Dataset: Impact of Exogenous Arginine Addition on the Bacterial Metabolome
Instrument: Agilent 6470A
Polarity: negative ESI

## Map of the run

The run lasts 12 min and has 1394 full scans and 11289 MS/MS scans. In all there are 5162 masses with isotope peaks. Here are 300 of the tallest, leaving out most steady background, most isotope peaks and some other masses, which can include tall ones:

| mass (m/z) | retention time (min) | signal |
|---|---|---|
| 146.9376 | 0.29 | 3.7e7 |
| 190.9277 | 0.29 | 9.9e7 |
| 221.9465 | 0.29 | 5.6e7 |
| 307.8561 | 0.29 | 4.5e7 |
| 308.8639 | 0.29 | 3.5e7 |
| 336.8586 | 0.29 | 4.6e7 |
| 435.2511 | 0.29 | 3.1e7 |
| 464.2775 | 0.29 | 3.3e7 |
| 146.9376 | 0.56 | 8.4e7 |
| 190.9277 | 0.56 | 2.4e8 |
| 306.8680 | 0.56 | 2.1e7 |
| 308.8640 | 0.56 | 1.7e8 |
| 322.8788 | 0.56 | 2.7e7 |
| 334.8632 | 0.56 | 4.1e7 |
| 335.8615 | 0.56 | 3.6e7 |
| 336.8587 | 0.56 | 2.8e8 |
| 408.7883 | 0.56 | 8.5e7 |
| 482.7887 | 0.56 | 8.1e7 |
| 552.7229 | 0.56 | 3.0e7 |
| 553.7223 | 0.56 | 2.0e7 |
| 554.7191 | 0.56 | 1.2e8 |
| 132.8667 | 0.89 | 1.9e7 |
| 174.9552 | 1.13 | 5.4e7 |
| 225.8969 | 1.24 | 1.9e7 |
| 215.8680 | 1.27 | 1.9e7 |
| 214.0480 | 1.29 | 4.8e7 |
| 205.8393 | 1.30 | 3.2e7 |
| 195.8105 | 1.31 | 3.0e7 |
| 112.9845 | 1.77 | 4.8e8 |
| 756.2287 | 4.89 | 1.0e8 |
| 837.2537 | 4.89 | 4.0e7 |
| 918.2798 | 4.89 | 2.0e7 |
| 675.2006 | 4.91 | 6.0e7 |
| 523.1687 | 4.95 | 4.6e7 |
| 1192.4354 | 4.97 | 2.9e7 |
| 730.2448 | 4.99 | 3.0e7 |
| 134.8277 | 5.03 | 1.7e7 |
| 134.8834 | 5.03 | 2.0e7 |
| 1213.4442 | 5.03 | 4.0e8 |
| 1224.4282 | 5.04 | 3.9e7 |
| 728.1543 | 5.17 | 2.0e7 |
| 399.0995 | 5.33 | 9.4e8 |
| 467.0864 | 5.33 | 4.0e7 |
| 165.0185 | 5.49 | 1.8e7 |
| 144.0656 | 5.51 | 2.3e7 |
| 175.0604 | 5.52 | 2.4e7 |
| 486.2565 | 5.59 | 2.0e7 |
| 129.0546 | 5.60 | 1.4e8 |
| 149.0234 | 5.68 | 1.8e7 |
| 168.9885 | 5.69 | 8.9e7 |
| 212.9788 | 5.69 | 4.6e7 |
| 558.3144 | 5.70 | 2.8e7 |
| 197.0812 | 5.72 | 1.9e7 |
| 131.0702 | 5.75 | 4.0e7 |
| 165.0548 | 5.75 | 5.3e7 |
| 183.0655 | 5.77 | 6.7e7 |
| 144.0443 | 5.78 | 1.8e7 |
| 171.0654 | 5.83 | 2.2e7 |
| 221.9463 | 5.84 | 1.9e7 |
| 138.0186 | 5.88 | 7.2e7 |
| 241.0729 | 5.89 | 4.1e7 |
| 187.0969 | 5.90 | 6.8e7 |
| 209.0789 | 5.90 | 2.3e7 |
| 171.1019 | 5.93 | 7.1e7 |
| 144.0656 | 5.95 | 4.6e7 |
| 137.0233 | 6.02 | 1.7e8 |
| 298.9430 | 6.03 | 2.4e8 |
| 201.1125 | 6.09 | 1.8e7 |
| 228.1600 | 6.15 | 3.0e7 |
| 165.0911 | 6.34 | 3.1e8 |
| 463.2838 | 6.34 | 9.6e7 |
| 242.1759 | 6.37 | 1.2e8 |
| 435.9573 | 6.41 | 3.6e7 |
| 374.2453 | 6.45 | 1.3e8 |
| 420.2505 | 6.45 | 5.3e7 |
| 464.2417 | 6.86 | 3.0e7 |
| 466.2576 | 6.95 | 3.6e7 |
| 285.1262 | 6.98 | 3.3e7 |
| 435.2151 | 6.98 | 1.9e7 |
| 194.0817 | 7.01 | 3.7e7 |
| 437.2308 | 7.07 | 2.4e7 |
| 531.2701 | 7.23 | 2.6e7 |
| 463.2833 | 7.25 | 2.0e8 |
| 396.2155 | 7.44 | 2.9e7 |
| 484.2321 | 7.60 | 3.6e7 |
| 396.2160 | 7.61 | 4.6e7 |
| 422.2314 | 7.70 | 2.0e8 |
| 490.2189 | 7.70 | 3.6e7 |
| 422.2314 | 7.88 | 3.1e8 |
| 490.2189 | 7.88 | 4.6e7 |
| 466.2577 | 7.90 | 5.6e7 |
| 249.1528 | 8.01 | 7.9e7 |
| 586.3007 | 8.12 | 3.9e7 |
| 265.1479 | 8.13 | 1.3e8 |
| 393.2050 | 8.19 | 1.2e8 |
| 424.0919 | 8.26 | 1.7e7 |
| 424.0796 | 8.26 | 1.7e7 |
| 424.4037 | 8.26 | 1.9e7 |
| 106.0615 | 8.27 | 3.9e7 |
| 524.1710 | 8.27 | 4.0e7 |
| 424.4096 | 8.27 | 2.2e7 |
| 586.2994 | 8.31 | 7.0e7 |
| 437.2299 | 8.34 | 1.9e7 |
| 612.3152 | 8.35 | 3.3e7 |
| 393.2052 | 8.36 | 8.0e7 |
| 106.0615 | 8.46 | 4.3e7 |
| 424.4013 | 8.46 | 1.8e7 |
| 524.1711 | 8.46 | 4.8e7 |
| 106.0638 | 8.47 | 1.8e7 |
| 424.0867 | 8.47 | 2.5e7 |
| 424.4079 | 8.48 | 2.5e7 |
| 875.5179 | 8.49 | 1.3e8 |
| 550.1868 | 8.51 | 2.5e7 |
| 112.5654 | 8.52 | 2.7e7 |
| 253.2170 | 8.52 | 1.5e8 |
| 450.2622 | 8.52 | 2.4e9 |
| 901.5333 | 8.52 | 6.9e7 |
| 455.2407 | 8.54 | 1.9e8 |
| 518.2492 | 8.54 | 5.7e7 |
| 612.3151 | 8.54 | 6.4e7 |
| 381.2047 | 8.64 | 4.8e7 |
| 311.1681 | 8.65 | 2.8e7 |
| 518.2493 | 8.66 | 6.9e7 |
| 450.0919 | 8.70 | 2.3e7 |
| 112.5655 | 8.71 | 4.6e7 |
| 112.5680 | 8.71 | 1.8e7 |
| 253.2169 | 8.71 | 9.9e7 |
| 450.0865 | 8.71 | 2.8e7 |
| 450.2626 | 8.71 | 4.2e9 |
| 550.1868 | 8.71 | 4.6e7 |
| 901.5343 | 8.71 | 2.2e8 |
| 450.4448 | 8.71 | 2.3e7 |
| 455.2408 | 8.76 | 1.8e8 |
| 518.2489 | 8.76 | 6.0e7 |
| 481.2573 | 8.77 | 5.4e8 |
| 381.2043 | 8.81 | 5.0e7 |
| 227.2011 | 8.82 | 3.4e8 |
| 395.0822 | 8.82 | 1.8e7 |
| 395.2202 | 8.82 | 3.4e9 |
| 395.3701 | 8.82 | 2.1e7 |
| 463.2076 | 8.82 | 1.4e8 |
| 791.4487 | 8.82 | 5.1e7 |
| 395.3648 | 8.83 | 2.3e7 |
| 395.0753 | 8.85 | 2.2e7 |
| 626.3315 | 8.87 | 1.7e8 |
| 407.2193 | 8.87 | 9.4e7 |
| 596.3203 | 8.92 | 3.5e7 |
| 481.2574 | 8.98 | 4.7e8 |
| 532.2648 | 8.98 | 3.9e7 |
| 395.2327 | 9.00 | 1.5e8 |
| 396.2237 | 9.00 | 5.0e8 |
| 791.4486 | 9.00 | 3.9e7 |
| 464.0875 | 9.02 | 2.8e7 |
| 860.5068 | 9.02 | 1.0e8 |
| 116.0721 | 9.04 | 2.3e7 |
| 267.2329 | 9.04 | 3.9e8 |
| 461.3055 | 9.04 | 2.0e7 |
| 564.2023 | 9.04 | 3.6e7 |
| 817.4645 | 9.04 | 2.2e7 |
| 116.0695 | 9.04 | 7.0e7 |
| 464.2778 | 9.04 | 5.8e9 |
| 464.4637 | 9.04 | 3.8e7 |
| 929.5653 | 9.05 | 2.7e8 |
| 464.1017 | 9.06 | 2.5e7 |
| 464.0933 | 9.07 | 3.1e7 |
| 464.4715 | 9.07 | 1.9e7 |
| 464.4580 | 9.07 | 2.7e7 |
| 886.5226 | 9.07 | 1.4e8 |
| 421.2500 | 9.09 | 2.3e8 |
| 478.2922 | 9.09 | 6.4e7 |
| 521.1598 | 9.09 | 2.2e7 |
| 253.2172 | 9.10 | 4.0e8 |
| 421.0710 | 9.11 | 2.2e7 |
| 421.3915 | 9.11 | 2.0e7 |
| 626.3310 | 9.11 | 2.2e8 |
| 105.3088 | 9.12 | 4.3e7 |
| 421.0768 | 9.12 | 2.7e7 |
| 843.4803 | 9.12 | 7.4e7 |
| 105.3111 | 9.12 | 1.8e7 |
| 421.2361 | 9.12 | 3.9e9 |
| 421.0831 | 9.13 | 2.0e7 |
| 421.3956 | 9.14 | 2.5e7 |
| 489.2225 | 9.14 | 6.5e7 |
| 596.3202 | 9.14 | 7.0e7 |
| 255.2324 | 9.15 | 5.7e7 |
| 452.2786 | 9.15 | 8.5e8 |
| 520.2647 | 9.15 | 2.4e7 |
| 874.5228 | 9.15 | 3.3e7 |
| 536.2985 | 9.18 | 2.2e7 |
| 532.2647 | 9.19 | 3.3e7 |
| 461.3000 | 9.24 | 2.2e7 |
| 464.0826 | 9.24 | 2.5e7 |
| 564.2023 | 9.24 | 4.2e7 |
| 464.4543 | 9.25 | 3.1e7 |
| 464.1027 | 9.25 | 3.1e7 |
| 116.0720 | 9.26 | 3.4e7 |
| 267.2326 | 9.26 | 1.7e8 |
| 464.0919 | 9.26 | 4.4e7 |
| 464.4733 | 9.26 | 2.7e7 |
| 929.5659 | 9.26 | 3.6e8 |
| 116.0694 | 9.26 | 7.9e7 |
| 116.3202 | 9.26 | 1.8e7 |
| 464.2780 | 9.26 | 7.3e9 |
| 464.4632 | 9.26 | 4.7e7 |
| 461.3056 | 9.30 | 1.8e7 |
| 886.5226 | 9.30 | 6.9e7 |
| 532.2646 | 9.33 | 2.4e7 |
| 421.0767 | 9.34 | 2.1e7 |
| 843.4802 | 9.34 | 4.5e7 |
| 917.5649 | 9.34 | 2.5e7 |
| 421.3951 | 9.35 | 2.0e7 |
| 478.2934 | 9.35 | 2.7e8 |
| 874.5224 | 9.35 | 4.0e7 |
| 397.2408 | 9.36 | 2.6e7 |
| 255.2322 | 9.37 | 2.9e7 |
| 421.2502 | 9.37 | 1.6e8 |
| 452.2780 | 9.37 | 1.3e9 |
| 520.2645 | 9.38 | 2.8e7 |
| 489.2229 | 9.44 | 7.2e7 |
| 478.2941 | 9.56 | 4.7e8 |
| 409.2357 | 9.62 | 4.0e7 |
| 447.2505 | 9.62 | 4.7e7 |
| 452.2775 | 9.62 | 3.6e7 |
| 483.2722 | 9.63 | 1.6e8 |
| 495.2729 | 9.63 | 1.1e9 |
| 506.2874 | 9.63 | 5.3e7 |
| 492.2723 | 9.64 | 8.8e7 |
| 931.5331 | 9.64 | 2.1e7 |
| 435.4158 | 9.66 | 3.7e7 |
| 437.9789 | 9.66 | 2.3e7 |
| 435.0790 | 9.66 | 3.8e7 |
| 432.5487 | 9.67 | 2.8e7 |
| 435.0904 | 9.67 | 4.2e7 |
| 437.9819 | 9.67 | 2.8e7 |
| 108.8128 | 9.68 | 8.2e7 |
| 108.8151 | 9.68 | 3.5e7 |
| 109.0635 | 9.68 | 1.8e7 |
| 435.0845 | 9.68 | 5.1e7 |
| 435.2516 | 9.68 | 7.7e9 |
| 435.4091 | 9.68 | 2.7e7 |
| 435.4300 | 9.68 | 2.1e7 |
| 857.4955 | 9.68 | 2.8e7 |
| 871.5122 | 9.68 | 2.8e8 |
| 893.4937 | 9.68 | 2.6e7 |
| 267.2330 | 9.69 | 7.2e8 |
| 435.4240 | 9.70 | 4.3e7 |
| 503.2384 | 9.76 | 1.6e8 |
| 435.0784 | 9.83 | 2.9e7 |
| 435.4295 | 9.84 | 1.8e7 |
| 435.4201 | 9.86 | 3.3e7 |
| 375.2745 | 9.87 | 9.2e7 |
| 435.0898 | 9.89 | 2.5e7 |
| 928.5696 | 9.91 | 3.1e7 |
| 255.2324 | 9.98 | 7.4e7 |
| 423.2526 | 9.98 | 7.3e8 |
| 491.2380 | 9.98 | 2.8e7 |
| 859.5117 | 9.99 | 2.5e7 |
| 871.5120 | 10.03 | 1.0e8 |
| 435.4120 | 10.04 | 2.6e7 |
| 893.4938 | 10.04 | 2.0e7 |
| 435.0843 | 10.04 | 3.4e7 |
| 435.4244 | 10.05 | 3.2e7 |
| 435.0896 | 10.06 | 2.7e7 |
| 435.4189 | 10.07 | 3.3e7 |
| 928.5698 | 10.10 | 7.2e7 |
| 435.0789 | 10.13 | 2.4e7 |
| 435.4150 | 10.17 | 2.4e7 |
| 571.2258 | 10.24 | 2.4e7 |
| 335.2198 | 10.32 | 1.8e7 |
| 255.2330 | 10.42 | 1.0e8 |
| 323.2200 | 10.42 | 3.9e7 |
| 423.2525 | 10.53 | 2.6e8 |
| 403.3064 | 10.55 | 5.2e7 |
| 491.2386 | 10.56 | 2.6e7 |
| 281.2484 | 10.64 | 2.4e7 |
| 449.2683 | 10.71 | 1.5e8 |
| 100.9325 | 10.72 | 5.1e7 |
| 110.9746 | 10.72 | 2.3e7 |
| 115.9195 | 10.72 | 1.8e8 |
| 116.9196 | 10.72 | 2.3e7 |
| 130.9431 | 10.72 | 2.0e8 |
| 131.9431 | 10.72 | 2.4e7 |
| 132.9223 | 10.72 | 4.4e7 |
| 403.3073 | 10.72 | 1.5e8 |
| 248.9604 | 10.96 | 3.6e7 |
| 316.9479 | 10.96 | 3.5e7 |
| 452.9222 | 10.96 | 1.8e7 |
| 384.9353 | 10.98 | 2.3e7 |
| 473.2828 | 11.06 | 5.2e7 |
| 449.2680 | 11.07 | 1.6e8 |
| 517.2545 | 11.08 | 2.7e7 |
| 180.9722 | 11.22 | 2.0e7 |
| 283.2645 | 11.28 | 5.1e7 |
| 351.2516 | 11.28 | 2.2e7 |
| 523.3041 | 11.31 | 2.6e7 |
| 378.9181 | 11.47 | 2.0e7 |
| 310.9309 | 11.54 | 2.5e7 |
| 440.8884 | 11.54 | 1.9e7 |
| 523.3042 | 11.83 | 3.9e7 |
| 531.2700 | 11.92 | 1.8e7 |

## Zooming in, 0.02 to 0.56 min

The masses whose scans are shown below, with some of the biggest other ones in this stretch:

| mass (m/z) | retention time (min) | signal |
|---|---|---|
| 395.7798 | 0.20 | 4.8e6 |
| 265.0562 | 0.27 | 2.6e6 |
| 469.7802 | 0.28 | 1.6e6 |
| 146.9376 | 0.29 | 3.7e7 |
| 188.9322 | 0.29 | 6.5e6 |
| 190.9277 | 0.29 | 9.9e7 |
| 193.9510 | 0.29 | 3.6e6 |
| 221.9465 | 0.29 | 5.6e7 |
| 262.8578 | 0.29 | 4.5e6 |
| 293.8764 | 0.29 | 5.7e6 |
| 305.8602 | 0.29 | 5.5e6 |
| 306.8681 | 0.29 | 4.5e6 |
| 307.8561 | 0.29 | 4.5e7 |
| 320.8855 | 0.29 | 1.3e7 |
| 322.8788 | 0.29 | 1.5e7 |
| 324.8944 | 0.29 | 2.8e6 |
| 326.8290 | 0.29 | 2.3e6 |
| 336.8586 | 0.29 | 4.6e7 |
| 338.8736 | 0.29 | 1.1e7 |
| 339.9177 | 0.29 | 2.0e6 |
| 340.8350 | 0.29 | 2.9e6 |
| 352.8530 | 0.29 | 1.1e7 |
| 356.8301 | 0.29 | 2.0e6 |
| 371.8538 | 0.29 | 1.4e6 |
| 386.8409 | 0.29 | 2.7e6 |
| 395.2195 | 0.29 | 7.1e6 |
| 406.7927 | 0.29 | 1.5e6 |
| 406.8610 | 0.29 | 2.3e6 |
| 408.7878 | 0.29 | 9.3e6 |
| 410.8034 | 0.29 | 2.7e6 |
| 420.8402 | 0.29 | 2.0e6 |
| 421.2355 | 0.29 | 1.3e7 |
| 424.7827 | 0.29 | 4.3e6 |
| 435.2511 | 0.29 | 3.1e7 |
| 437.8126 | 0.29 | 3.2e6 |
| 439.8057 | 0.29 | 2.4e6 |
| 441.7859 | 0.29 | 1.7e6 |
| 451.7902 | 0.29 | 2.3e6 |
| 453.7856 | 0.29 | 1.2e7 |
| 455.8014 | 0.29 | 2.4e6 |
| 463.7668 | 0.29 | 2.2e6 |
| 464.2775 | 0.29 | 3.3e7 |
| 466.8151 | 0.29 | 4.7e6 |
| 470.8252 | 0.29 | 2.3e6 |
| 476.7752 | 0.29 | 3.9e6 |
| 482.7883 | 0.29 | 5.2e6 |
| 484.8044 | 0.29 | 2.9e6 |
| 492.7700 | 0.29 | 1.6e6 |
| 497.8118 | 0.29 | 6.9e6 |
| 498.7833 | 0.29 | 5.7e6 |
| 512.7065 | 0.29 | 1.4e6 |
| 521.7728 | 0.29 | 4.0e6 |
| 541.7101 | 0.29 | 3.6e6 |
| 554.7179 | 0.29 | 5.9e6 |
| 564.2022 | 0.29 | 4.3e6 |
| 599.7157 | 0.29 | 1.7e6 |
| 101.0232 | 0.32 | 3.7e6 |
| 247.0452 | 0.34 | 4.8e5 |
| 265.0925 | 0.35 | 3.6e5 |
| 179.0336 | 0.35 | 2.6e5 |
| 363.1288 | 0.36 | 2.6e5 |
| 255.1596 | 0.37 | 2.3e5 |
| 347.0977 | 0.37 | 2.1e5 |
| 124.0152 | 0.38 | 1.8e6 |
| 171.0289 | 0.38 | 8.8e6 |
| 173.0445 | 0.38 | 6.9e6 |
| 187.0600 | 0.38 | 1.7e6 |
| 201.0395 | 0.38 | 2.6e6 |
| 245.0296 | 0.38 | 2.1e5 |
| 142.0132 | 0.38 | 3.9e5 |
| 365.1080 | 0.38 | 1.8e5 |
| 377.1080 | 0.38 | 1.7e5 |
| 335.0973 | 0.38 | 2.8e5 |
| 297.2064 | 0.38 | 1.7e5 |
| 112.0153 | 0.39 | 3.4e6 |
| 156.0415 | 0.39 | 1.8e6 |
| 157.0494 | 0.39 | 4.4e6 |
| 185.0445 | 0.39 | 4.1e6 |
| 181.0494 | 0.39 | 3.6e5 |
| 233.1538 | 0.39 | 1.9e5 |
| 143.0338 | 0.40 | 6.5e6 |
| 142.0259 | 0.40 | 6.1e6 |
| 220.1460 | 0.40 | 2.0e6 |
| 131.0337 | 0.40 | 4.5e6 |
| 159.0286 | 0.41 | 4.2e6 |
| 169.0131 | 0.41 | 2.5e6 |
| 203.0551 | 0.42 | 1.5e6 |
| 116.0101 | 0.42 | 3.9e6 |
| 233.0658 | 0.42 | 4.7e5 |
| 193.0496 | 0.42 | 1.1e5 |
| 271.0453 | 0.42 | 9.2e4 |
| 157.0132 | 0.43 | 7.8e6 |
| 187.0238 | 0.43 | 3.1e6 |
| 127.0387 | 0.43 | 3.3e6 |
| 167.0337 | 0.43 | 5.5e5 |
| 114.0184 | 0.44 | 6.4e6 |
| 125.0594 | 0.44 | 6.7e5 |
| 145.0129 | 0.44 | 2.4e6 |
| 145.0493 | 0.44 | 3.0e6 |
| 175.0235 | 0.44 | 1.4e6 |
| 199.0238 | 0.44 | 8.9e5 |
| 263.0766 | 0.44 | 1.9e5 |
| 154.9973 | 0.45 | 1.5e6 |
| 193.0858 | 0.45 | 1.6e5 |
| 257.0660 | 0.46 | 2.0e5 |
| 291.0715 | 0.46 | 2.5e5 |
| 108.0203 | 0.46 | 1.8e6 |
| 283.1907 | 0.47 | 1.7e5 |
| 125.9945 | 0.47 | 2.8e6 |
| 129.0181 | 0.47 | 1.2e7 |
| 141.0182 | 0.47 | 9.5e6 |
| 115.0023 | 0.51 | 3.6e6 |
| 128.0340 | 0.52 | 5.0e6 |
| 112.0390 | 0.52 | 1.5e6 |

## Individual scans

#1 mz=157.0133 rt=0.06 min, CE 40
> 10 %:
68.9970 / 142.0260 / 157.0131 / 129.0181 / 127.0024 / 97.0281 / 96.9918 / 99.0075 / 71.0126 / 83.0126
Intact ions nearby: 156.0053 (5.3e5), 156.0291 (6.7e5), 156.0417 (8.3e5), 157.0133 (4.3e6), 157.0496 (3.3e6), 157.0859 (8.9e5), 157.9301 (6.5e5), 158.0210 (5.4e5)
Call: Composition C6H5O5-; not identified further. Confidence 0.91.
Annotated peaks: 68.9970 = C3HO2- loss of C3H4O3 | 71.0126 = C3H3O2- loss of C3H2O3 | 83.0126 = C4H3O2- loss of C2H2O3 | 96.9918 = C4HO3- loss of C2H4O2 | 99.0075 = C4H3O3- loss of C2H2O2 | 127.0024 = C5H3O4- loss of CH2O | 129.0181 = C5H5O4- loss of CO | 157.0131 = precursor

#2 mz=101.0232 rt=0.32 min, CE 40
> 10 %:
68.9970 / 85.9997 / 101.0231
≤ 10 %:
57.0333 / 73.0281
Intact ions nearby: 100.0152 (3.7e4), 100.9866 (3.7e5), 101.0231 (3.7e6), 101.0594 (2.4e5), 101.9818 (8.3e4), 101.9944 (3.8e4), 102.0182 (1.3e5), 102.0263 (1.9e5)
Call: Mass differences fit CH4O to 68.9970.

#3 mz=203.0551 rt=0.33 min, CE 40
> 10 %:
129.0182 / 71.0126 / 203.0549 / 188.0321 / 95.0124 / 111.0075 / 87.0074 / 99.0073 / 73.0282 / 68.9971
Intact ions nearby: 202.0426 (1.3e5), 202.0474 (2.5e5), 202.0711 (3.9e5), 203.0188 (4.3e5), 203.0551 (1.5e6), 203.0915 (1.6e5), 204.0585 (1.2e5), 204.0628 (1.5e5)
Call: Best ion formula, uncertain: C8H11O6-. Confidence 0.88.
Annotated peaks: 68.9971 = C3HO2- | 71.0126 = C3H3O2- | 73.0282 = C3H5O2- | 87.0074 = C3H3O3- | 95.0124 = C5H3O2- | 99.0073 = C4H3O3- | 111.0075 = C5H3O3- loss of C3H8O3 | 129.0182 = C5H5O4- loss of C3H6O2 | 188.0321 = C7H8O6-• | 203.0549 = precursor

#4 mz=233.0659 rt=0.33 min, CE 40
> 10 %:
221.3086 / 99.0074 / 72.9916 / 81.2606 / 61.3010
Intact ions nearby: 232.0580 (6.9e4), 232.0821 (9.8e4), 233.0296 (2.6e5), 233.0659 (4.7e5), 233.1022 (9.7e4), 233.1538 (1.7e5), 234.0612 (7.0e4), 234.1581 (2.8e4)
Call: Best ion formula, uncertain: C9H13O7-. Another ion of the same compound would help confirm this. The spectrum may be mixed.

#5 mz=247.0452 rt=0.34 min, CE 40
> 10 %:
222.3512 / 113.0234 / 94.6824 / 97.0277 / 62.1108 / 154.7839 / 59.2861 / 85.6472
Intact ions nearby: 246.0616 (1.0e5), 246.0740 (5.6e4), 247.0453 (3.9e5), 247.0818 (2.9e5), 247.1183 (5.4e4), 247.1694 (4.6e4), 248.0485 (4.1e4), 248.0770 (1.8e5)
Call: Best ion formula, uncertain: C9H11O8-. Another ion of the same compound would help confirm this. Much of the strong signal is not assigned to this ion. The spectrum may be mixed.

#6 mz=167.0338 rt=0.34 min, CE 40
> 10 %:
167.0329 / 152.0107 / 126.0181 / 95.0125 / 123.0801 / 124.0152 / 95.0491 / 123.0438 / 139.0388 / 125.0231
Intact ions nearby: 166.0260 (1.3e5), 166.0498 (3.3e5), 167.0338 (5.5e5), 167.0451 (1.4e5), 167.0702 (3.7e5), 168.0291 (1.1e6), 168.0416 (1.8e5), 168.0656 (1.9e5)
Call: Best ion formula, uncertain: C8H7O4-. Confidence 0.84. The spectrum may be mixed.
Annotated peaks: 95.0125 = C5H3O2- loss of C3H4O2 | 95.0491 = C6H7O- loss of C2O3 | 123.0438 = C7H7O2- loss of CO2 | 124.0152 = C6H4O3-• | 125.0231 = C6H5O3- loss of C2H2O | 139.0388 = C7H7O3- loss of CO | 152.0107 = C7H4O4-• | 167.0329 = precursor

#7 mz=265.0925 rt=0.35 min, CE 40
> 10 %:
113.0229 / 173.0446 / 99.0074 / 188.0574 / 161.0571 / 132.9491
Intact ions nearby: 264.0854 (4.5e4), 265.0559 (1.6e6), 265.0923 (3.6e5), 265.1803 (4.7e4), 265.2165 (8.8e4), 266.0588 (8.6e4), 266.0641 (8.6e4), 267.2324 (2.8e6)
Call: Best ion formula, uncertain: C10H17O8-. Confidence 0.65. The spectrum may be mixed.
Annotated peaks: 99.0074 = C4H3O3- | 113.0229 = C5H5O3- | 173.0446 = C7H9O5- loss of C3H8O3

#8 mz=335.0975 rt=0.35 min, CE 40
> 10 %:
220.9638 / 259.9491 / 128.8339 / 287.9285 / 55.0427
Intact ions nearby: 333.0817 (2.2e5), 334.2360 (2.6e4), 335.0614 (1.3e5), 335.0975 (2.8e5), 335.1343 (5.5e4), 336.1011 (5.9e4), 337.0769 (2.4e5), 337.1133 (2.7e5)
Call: Composition C13H19O10-; not identified further. Another ion of the same compound would help confirm this. Much of the strong signal is not assigned to this ion.

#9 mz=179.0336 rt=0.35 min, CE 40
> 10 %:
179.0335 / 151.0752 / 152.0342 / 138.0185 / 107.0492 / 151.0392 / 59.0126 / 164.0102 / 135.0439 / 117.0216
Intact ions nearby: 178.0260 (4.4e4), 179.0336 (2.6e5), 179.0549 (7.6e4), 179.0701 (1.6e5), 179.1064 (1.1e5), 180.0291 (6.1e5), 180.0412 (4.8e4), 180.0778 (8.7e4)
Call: Best ion formula, uncertain: C9H7O4-. A better scan would help confirm this. The spectrum may be mixed.

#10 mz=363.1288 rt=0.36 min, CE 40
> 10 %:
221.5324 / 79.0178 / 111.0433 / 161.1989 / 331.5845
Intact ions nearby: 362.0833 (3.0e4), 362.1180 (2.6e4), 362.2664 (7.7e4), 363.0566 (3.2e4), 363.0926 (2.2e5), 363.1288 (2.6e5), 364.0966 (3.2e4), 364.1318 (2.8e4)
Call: Best ion formula, uncertain: C15H23O10-. Much of the strong signal is not assigned to this ion.

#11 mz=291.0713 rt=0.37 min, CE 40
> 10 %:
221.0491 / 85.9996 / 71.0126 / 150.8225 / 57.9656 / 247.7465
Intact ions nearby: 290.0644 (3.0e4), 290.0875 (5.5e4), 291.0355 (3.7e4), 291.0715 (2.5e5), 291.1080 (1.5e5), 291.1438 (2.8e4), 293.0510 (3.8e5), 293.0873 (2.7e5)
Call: Best ion formula, uncertain: C11H15O9-. Another ion of the same compound would help confirm this. Much of the strong signal is not assigned to this ion.

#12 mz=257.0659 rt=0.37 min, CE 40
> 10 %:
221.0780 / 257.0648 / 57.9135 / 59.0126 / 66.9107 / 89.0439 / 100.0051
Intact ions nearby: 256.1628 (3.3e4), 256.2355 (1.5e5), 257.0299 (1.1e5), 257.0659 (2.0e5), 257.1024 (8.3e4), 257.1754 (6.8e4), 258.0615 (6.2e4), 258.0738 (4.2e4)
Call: Best ion formula, uncertain: C11H13O7-. Another ion of the same compound would help confirm this. The spectrum may be mixed.

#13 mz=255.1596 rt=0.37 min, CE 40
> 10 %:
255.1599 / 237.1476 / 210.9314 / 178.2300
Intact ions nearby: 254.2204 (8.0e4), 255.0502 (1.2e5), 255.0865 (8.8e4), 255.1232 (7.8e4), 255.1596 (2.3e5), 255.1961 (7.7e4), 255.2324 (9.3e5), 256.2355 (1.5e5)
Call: Best ion formula, uncertain: C14H23O4-. The spectrum may be mixed.

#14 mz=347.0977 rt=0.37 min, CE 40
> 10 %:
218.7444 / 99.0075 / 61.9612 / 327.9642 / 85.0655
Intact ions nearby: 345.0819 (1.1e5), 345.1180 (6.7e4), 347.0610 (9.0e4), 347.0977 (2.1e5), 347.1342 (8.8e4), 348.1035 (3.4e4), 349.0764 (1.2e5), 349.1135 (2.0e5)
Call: Best ion formula, uncertain: C14H19O10-. A better scan would help confirm this. Much of the strong signal is not assigned to this ion.

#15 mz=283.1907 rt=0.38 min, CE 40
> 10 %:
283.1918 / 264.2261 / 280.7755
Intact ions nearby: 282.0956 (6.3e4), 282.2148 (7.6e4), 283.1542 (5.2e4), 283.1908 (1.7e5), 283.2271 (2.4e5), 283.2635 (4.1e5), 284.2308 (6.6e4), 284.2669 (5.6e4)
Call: Best ion formula, uncertain: C16H27O4-. A better scan would help confirm this. The spectrum may be mixed.

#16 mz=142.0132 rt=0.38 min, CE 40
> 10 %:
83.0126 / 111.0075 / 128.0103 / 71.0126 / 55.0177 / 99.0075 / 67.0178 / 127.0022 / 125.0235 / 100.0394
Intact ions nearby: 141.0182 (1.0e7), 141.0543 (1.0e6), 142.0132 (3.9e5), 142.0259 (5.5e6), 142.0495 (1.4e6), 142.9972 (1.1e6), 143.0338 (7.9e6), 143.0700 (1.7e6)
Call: Unassigned. The spectrum may be mixed.

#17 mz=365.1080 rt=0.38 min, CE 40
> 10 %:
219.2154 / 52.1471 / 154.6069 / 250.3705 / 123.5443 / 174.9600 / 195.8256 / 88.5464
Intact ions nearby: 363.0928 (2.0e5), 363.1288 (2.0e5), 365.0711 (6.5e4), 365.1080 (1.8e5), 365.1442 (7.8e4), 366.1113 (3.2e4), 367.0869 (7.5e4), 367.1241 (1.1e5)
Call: Best ion formula, uncertain: C14H21O11-. Another ion of the same compound would help confirm this. Much of the strong signal is not assigned to this ion.

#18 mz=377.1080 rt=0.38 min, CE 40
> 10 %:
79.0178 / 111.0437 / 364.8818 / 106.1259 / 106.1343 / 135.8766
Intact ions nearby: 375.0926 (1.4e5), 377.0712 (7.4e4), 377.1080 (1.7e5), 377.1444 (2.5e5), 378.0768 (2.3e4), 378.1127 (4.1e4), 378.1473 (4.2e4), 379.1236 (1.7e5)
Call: Best ion formula, uncertain: C15H21O11-. A better scan would help confirm this. The spectrum may be mixed.

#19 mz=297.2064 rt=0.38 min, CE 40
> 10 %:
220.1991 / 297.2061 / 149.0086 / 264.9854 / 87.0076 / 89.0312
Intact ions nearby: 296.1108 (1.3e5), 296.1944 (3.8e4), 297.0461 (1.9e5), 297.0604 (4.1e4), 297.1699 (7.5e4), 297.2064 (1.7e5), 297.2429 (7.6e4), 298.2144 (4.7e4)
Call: Best ion formula, uncertain: C17H29O4-. The spectrum may be mixed.

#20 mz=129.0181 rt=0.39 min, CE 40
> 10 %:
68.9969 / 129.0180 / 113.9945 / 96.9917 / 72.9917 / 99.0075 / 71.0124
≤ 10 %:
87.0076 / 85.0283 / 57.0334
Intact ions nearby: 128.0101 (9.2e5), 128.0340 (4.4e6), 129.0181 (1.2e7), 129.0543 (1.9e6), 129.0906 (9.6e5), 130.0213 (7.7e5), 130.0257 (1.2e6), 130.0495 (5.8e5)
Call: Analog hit: ascorbic acid | OCC(O)c1oc(O)c(O)c1O | [M-H]- | delta -46.0055 | -CH2O2. Likely C5H6O4, observed as [M-H]-. The scaffold is a hypothesis.
Annotated peaks: 57.0334 = C3H5O- loss of C2O3 | 68.9969 = C3HO2- loss of C2H4O2 | 71.0124 = C3H3O2- loss of C2H2O2 | 72.9917 = C2HO3- loss of C3H4O | 85.0283 = C4H5O2- loss of CO2 | 87.0076 = C3H3O3- loss of C2H2O | 96.9917 = C4HO3- loss of CH4O | 99.0075 = C4H3O3- loss of CH2O | 113.9945 = C4H2O4-• | 129.0180 = precursor

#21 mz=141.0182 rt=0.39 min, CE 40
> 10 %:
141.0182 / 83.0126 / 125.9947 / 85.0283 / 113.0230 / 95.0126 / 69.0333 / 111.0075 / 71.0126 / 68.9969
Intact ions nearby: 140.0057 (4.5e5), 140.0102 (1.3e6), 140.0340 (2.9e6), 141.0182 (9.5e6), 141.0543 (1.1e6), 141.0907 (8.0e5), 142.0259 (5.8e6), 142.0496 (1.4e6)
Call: Composition C6H5O4-; not identified further. Confidence 1.00.
Annotated peaks: 68.9969 = C3HO2- loss of C3H4O2 | 69.0333 = C4H5O- loss of C2O3 | 71.0126 = C3H3O2- loss of C3H2O2 | 83.0126 = C4H3O2- loss of C2H2O2 | 85.0283 = C4H5O2- loss of C2O2 | 95.0126 = C5H3O2- loss of CH2O2 | 111.0075 = C5H3O3- loss of CH2O | 113.0230 = C5H5O3- loss of CO | 141.0182 = precursor

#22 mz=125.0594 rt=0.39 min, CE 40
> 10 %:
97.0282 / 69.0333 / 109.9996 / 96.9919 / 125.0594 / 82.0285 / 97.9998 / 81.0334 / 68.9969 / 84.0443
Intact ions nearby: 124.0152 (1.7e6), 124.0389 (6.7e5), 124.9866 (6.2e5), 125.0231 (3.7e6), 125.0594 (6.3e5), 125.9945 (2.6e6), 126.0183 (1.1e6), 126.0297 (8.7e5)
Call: Mass differences fit C2H4 to 97.0282. The spectrum may be mixed.

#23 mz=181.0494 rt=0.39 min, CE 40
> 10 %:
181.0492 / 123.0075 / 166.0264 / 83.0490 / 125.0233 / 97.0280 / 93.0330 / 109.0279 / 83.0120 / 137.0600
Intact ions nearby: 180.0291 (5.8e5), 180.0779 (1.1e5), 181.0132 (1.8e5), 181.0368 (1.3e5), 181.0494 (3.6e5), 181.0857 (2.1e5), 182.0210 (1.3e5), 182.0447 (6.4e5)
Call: Best ion formula, uncertain: C9H9O4-. Confidence 0.71. The spectrum may be mixed.
Annotated peaks: 83.0490 = C5H7O- loss of C4H2O3 | 97.0280 = C5H5O2- loss of C4H4O2 | 109.0279 = C6H5O2- loss of C3H4O2 | 125.0233 = C6H5O3- loss of C3H4O | 137.0600 = C8H9O2- loss of CO2 | 166.0264 = C8H6O4-• | 181.0492 = precursor

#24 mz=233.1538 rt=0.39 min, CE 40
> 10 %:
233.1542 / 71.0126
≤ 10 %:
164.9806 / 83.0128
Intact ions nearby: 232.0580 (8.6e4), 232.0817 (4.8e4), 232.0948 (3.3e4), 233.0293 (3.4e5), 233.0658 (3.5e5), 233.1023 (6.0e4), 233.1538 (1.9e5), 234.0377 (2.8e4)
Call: Composition C15H21O2-; not identified further. Confidence 0.93.
Annotated peaks: 71.0126 = C3H3O2- | 83.0128 = C4H3O2- | 233.1542 = precursor

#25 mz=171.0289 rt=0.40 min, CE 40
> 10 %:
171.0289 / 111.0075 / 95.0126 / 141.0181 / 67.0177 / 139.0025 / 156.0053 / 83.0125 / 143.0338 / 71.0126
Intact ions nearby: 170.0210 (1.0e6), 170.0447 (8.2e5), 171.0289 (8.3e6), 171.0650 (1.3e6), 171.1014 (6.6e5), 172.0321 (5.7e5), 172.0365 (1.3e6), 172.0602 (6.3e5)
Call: Composition C7H7O5-; not identified further. Confidence 0.91.
Annotated peaks: 67.0177 = C4H3O- | 71.0126 = C3H3O2- | 83.0125 = C4H3O2- loss of C3H4O3 | 95.0126 = C5H3O2- loss of C2H4O3 | 111.0075 = C5H3O3- loss of C2H4O2 | 141.0181 = C6H5O4- loss of CH2O | 143.0338 = C6H7O4- loss of CO | 156.0053 = C6H4O5-• | 171.0289 = precursor

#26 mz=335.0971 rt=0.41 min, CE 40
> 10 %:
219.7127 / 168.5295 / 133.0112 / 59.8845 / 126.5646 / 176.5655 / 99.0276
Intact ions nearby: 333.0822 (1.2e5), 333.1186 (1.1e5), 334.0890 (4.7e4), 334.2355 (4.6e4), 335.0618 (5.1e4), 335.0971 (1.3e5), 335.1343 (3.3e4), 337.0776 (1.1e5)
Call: Best ion formula, uncertain: C13H19O10-. Another ion of the same compound would help confirm this. Much of the strong signal is not assigned to this ion.

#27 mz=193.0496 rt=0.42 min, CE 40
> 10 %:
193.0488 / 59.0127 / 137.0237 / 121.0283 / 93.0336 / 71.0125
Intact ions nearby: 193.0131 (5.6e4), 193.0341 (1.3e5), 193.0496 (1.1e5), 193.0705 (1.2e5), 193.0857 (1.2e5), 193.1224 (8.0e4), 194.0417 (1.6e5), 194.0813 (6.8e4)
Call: Composition C10H9O4-; not identified further. Confidence 0.91.
Annotated peaks: 59.0127 = C2H3O2- | 71.0125 = C3H3O2- | 93.0336 = C6H5O- | 121.0283 = C7H5O2- loss of C3H4O2 | 137.0237 = C7H5O3- loss of C3H4O | 193.0488 = precursor

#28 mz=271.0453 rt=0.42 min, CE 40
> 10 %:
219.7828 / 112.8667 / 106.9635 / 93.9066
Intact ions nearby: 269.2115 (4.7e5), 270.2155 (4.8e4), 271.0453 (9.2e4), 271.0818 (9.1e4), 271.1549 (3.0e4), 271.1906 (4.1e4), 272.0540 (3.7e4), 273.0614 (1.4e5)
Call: Likely inorganic or metal-containing ion. Confidence 0.65. The spectrum may be mixed.

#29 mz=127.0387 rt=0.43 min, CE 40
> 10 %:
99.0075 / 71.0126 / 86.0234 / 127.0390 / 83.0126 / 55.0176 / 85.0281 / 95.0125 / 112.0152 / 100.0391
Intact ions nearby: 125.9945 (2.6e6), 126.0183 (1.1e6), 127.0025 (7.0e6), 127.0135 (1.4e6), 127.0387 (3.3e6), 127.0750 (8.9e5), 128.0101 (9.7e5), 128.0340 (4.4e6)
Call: Composition C6H7O3-; not identified further. Confidence 0.91.
Annotated peaks: 55.0176 = C3H3O- loss of C3H4O2 | 71.0126 = C3H3O2- loss of C3H4O | 83.0126 = C4H3O2- loss of C2H4O | 85.0281 = C4H5O2- loss of C2H2O | 95.0125 = C5H3O2- loss of CH4O | 99.0075 = C4H3O3- loss of C2H4 | 112.0152 = C5H4O3-• | 127.0390 = precursor

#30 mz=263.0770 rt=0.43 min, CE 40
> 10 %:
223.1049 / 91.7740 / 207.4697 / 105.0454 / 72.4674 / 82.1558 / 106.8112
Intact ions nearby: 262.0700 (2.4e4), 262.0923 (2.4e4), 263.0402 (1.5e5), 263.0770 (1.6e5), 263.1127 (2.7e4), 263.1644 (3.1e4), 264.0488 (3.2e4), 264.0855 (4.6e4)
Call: Best ion formula, uncertain: C10H15O8-. Another ion of the same compound would help confirm this. Much of the strong signal is not assigned to this ion. The spectrum may be mixed.

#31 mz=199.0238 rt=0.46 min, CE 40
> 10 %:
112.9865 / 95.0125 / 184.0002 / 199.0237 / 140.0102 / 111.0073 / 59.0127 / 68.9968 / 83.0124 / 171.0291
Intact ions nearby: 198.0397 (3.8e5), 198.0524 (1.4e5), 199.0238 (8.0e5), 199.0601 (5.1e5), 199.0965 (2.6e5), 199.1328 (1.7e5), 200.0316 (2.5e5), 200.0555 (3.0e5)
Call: Composition C8H7O6-; not identified further. Confidence 0.97.
Annotated peaks: 59.0127 = C2H3O2- | 68.9968 = C3HO2- | 83.0124 = C4H3O2- | 95.0125 = C5H3O2- | 111.0073 = C5H3O3- loss of C3H4O3 | 112.9865 = C4HO4- loss of C4H6O2 | 140.0102 = C6H4O4-• | 171.0291 = C7H7O5- loss of CO | 184.0002 = C7H4O6-• | 199.0237 = precursor

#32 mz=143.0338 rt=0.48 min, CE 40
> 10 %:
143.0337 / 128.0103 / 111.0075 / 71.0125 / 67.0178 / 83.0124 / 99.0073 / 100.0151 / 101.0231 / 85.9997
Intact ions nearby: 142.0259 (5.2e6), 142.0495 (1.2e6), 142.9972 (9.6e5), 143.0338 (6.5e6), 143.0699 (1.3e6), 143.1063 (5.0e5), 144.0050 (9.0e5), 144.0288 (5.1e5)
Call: Composition C6H7O4-; not identified further. Confidence 0.91.
Annotated peaks: 67.0178 = C4H3O- loss of C2H4O3 | 71.0125 = C3H3O2- loss of C3H4O2 | 83.0124 = C4H3O2- loss of C2H4O2 | 99.0073 = C4H3O3- loss of C2H4O | 101.0231 = C4H5O3- loss of C2H2O | 111.0075 = C5H3O3- loss of CH4O | 128.0103 = C5H4O4-• | 143.0337 = precursor

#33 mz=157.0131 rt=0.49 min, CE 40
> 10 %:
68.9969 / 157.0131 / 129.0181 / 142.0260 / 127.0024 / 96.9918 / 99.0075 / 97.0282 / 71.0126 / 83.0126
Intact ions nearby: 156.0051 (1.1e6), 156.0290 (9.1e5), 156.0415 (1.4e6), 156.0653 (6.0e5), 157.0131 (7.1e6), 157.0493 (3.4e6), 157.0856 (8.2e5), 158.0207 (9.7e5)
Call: Composition C6H5O5-; not identified further. Confidence 0.91.
Annotated peaks: 68.9969 = C3HO2- loss of C3H4O3 | 71.0126 = C3H3O2- loss of C3H2O3 | 83.0126 = C4H3O2- loss of C2H2O3 | 96.9918 = C4HO3- loss of C2H4O2 | 99.0075 = C4H3O3- loss of C2H2O2 | 127.0024 = C5H3O4- loss of CH2O | 129.0181 = C5H5O4- loss of CO | 157.0131 = precursor

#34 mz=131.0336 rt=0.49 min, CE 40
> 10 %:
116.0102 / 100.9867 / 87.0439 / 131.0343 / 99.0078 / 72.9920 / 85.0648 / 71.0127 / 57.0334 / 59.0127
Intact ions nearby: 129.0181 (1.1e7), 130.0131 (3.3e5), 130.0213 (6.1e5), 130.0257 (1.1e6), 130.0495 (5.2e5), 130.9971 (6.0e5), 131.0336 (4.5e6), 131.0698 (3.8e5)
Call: Composition C5H7O4-; not identified further. Confidence 0.92.
Annotated peaks: 57.0334 = C3H5O- loss of C2H2O3 | 59.0127 = C2H3O2- loss of C3H4O2 | 71.0127 = C3H3O2- loss of C2H4O2 | 72.9920 = C2HO3- loss of C3H6O | 87.0439 = C4H7O2- loss of CO2 | 99.0078 = C4H3O3- loss of CH4O | 100.9867 = C3HO4- loss of C2H6 | 131.0343 = precursor

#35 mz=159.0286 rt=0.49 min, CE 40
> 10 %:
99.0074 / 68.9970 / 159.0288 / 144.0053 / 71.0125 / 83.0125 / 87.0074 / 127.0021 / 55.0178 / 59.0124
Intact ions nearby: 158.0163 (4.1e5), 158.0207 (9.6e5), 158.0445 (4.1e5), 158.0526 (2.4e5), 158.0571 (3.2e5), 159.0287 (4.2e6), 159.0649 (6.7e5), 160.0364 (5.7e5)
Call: Composition C6H7O5-; not identified further. Confidence 0.92.
Annotated peaks: 55.0178 = C3H3O- | 68.9970 = C3HO2- loss of C3H6O3 | 71.0125 = C3H3O2- loss of C3H4O3 | 83.0125 = C4H3O2- loss of C2H4O3 | 87.0074 = C3H3O3- loss of C3H4O2 | 99.0074 = C4H3O3- loss of C2H4O2 | 127.0021 = C5H3O4- loss of CH4O | 144.0053 = C5H4O5-• | 159.0288 = precursor

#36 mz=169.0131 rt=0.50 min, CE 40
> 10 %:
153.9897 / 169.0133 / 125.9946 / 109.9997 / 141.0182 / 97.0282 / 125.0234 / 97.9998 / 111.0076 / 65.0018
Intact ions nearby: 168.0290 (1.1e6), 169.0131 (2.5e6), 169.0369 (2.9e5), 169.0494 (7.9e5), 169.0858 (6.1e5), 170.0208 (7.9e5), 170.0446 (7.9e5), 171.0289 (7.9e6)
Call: Composition C7H5O5-; not identified further. Confidence 0.92.
Annotated peaks: 97.0282 = C5H5O2- loss of C2O3 | 97.9998 = C4H2O3-• | 111.0076 = C5H3O3- loss of C2H2O2 | 125.0234 = C6H5O3- loss of CO2 | 141.0182 = C6H5O4- loss of CO | 169.0133 = precursor

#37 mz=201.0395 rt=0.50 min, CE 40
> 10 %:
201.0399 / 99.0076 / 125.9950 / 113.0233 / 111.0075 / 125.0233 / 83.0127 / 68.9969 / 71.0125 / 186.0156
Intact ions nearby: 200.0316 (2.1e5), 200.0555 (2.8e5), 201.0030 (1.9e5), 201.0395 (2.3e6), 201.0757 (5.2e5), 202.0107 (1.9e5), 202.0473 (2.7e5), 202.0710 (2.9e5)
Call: Best ion formula, uncertain: C8H9O6-. Confidence 0.80.
Annotated peaks: 68.9969 = C3HO2- | 71.0125 = C3H3O2- | 83.0127 = C4H3O2- | 99.0076 = C4H3O3- | 111.0075 = C5H3O3- loss of C3H6O3 | 113.0233 = C5H5O3- loss of C3H4O3 | 125.0233 = C6H5O3- loss of C2H4O3 | 186.0156 = C7H6O6-• | 201.0399 = precursor

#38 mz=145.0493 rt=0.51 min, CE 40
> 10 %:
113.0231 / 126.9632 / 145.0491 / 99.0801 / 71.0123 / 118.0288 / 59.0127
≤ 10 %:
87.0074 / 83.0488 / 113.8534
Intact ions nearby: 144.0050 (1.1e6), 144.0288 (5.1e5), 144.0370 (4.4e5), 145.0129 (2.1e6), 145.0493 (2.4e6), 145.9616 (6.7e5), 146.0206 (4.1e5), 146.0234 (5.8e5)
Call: Composition C6H9O4-; not identified further. Confidence 0.90.
Annotated peaks: 59.0127 = C2H3O2- loss of C4H6O2 | 83.0488 = C5H7O- loss of CH2O3 | 87.0074 = C3H3O3- loss of C3H6O | 113.0231 = C5H5O3- loss of CH4O | 145.0491 = precursor

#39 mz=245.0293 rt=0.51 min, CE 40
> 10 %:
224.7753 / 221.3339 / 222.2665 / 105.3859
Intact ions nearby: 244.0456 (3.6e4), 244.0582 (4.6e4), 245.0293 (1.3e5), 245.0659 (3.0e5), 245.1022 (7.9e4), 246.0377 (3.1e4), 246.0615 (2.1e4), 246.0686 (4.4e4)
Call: Best ion formula, uncertain: C9H9O8-. Another ion of the same compound would help confirm this. Much of the strong signal is not assigned to this ion. The spectrum may be mixed.

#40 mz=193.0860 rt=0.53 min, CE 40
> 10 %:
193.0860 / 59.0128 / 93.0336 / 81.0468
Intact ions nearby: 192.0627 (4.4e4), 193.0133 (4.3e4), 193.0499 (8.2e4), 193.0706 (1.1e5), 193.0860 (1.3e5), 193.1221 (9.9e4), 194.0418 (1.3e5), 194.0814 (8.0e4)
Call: Likely formula C11H14O3 ([M-H]-, ion C11H13O3-). Confidence 0.80. The spectrum may be mixed.
Annotated peaks: 59.0128 = C2H3O2- | 93.0336 = C6H5O- | 193.0860 = precursor

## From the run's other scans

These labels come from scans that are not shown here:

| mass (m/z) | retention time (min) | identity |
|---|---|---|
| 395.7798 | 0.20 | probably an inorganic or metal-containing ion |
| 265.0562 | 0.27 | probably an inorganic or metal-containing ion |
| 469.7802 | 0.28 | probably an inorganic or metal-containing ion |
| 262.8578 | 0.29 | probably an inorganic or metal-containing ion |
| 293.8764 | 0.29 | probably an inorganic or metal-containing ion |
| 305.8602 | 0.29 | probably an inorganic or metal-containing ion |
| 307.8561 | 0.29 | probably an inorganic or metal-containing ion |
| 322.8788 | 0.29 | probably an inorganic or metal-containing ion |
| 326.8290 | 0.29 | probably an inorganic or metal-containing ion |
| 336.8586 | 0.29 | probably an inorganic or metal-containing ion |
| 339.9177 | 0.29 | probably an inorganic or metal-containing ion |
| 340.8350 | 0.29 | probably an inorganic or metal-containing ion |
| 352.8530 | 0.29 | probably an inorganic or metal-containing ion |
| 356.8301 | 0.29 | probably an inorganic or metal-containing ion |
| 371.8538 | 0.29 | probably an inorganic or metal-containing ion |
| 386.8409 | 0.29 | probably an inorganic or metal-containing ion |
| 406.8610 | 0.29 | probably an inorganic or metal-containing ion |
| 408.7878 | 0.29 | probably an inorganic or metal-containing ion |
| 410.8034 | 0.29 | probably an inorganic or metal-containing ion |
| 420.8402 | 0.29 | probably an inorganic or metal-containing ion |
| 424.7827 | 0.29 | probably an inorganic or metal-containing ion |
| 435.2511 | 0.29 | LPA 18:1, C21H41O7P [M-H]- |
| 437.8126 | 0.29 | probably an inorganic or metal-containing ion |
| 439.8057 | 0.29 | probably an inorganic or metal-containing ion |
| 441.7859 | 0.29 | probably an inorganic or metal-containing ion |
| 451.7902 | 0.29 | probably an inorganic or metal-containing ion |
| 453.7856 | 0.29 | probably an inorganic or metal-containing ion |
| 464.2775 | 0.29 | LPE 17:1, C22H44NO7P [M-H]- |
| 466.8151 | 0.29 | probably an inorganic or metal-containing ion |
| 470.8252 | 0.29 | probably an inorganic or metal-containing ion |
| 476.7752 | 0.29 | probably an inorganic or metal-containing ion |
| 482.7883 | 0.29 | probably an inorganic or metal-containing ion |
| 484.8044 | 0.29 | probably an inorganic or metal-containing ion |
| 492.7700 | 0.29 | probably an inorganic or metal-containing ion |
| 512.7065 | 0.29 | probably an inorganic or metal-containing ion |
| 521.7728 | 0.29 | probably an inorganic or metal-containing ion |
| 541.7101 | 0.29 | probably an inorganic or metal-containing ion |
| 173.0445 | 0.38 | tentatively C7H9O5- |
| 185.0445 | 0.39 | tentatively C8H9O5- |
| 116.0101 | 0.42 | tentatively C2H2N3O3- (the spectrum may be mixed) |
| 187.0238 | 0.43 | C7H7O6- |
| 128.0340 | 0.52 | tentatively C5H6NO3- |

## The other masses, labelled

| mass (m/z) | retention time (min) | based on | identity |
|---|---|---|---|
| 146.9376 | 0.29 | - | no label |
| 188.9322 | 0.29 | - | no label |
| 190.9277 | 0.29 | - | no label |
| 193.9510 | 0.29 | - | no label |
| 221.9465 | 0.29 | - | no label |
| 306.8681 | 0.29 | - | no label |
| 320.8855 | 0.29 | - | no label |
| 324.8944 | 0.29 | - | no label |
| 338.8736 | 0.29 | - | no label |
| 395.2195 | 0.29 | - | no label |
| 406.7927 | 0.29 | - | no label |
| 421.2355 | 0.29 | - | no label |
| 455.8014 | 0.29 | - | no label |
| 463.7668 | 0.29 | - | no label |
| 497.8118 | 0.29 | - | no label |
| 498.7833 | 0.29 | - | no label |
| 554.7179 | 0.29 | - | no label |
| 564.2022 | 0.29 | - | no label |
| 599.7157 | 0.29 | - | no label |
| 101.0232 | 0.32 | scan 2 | no label |
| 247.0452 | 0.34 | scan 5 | tentatively C9H11O8- (the spectrum may be mixed) |
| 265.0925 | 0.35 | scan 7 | tentatively C10H17O8- (the spectrum may be mixed) |
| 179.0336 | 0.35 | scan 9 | tentatively C9H7O4- (the spectrum may be mixed) |
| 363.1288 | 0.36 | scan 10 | tentatively C15H23O10- (the spectrum may be mixed) |
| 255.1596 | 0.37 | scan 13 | tentatively C14H23O4- (the spectrum may be mixed) |
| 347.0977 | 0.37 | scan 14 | tentatively C14H19O10- (the spectrum may be mixed) |
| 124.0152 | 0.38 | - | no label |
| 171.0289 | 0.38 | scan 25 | C7H7O5- |
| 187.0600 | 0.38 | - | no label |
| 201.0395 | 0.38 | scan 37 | tentatively C8H9O6- |
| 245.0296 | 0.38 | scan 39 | tentatively C9H9O8- (the spectrum may be mixed) |
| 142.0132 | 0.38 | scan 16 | no label |
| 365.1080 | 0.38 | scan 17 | tentatively C14H21O11- (the spectrum may be mixed) |
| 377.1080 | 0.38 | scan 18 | tentatively C15H21O11- (the spectrum may be mixed) |
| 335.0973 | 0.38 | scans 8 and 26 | probably C13H19O10- (the spectrum may be mixed) |
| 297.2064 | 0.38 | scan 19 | tentatively C17H29O4- (the spectrum may be mixed) |
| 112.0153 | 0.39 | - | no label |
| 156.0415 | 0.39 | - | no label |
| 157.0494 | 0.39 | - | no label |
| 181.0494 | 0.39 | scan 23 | tentatively C9H9O4- (the spectrum may be mixed) |
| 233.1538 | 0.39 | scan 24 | C15H21O2- |
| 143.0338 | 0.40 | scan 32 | C6H7O4- |
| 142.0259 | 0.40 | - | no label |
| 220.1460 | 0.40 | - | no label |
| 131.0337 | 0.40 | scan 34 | C5H7O4- |
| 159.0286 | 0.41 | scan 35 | C6H7O5- |
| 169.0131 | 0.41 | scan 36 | C7H5O5- |
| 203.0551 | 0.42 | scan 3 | tentatively C8H11O6- |
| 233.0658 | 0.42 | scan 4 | tentatively C9H13O7- (the spectrum may be mixed) |
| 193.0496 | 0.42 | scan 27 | C10H9O4- |
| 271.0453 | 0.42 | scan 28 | probably an inorganic or metal-containing ion |
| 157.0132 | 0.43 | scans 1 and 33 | C6H5O5- |
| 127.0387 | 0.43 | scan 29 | C6H7O3- |
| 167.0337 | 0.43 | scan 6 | tentatively C8H7O4- (the spectrum may be mixed) |
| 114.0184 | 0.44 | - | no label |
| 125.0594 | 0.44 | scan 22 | no label |
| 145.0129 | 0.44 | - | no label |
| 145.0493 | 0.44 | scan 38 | C6H9O4- |
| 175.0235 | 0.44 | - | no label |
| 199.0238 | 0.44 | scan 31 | C8H7O6- |
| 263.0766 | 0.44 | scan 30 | tentatively C10H15O8- (the spectrum may be mixed) |
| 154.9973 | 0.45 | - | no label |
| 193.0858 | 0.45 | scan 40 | probably C11H14O3 [M-H]- (the spectrum may be mixed) |
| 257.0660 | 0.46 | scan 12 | tentatively C11H13O7- (the spectrum may be mixed) |
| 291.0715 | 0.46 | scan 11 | tentatively C11H15O9- (the spectrum may be mixed) |
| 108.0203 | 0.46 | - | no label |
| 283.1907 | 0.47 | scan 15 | tentatively C16H27O4- (the spectrum may be mixed) |
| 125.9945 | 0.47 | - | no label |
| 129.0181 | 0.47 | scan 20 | probably C5H6O4 [M-H]- |
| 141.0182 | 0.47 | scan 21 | C6H5O4- |
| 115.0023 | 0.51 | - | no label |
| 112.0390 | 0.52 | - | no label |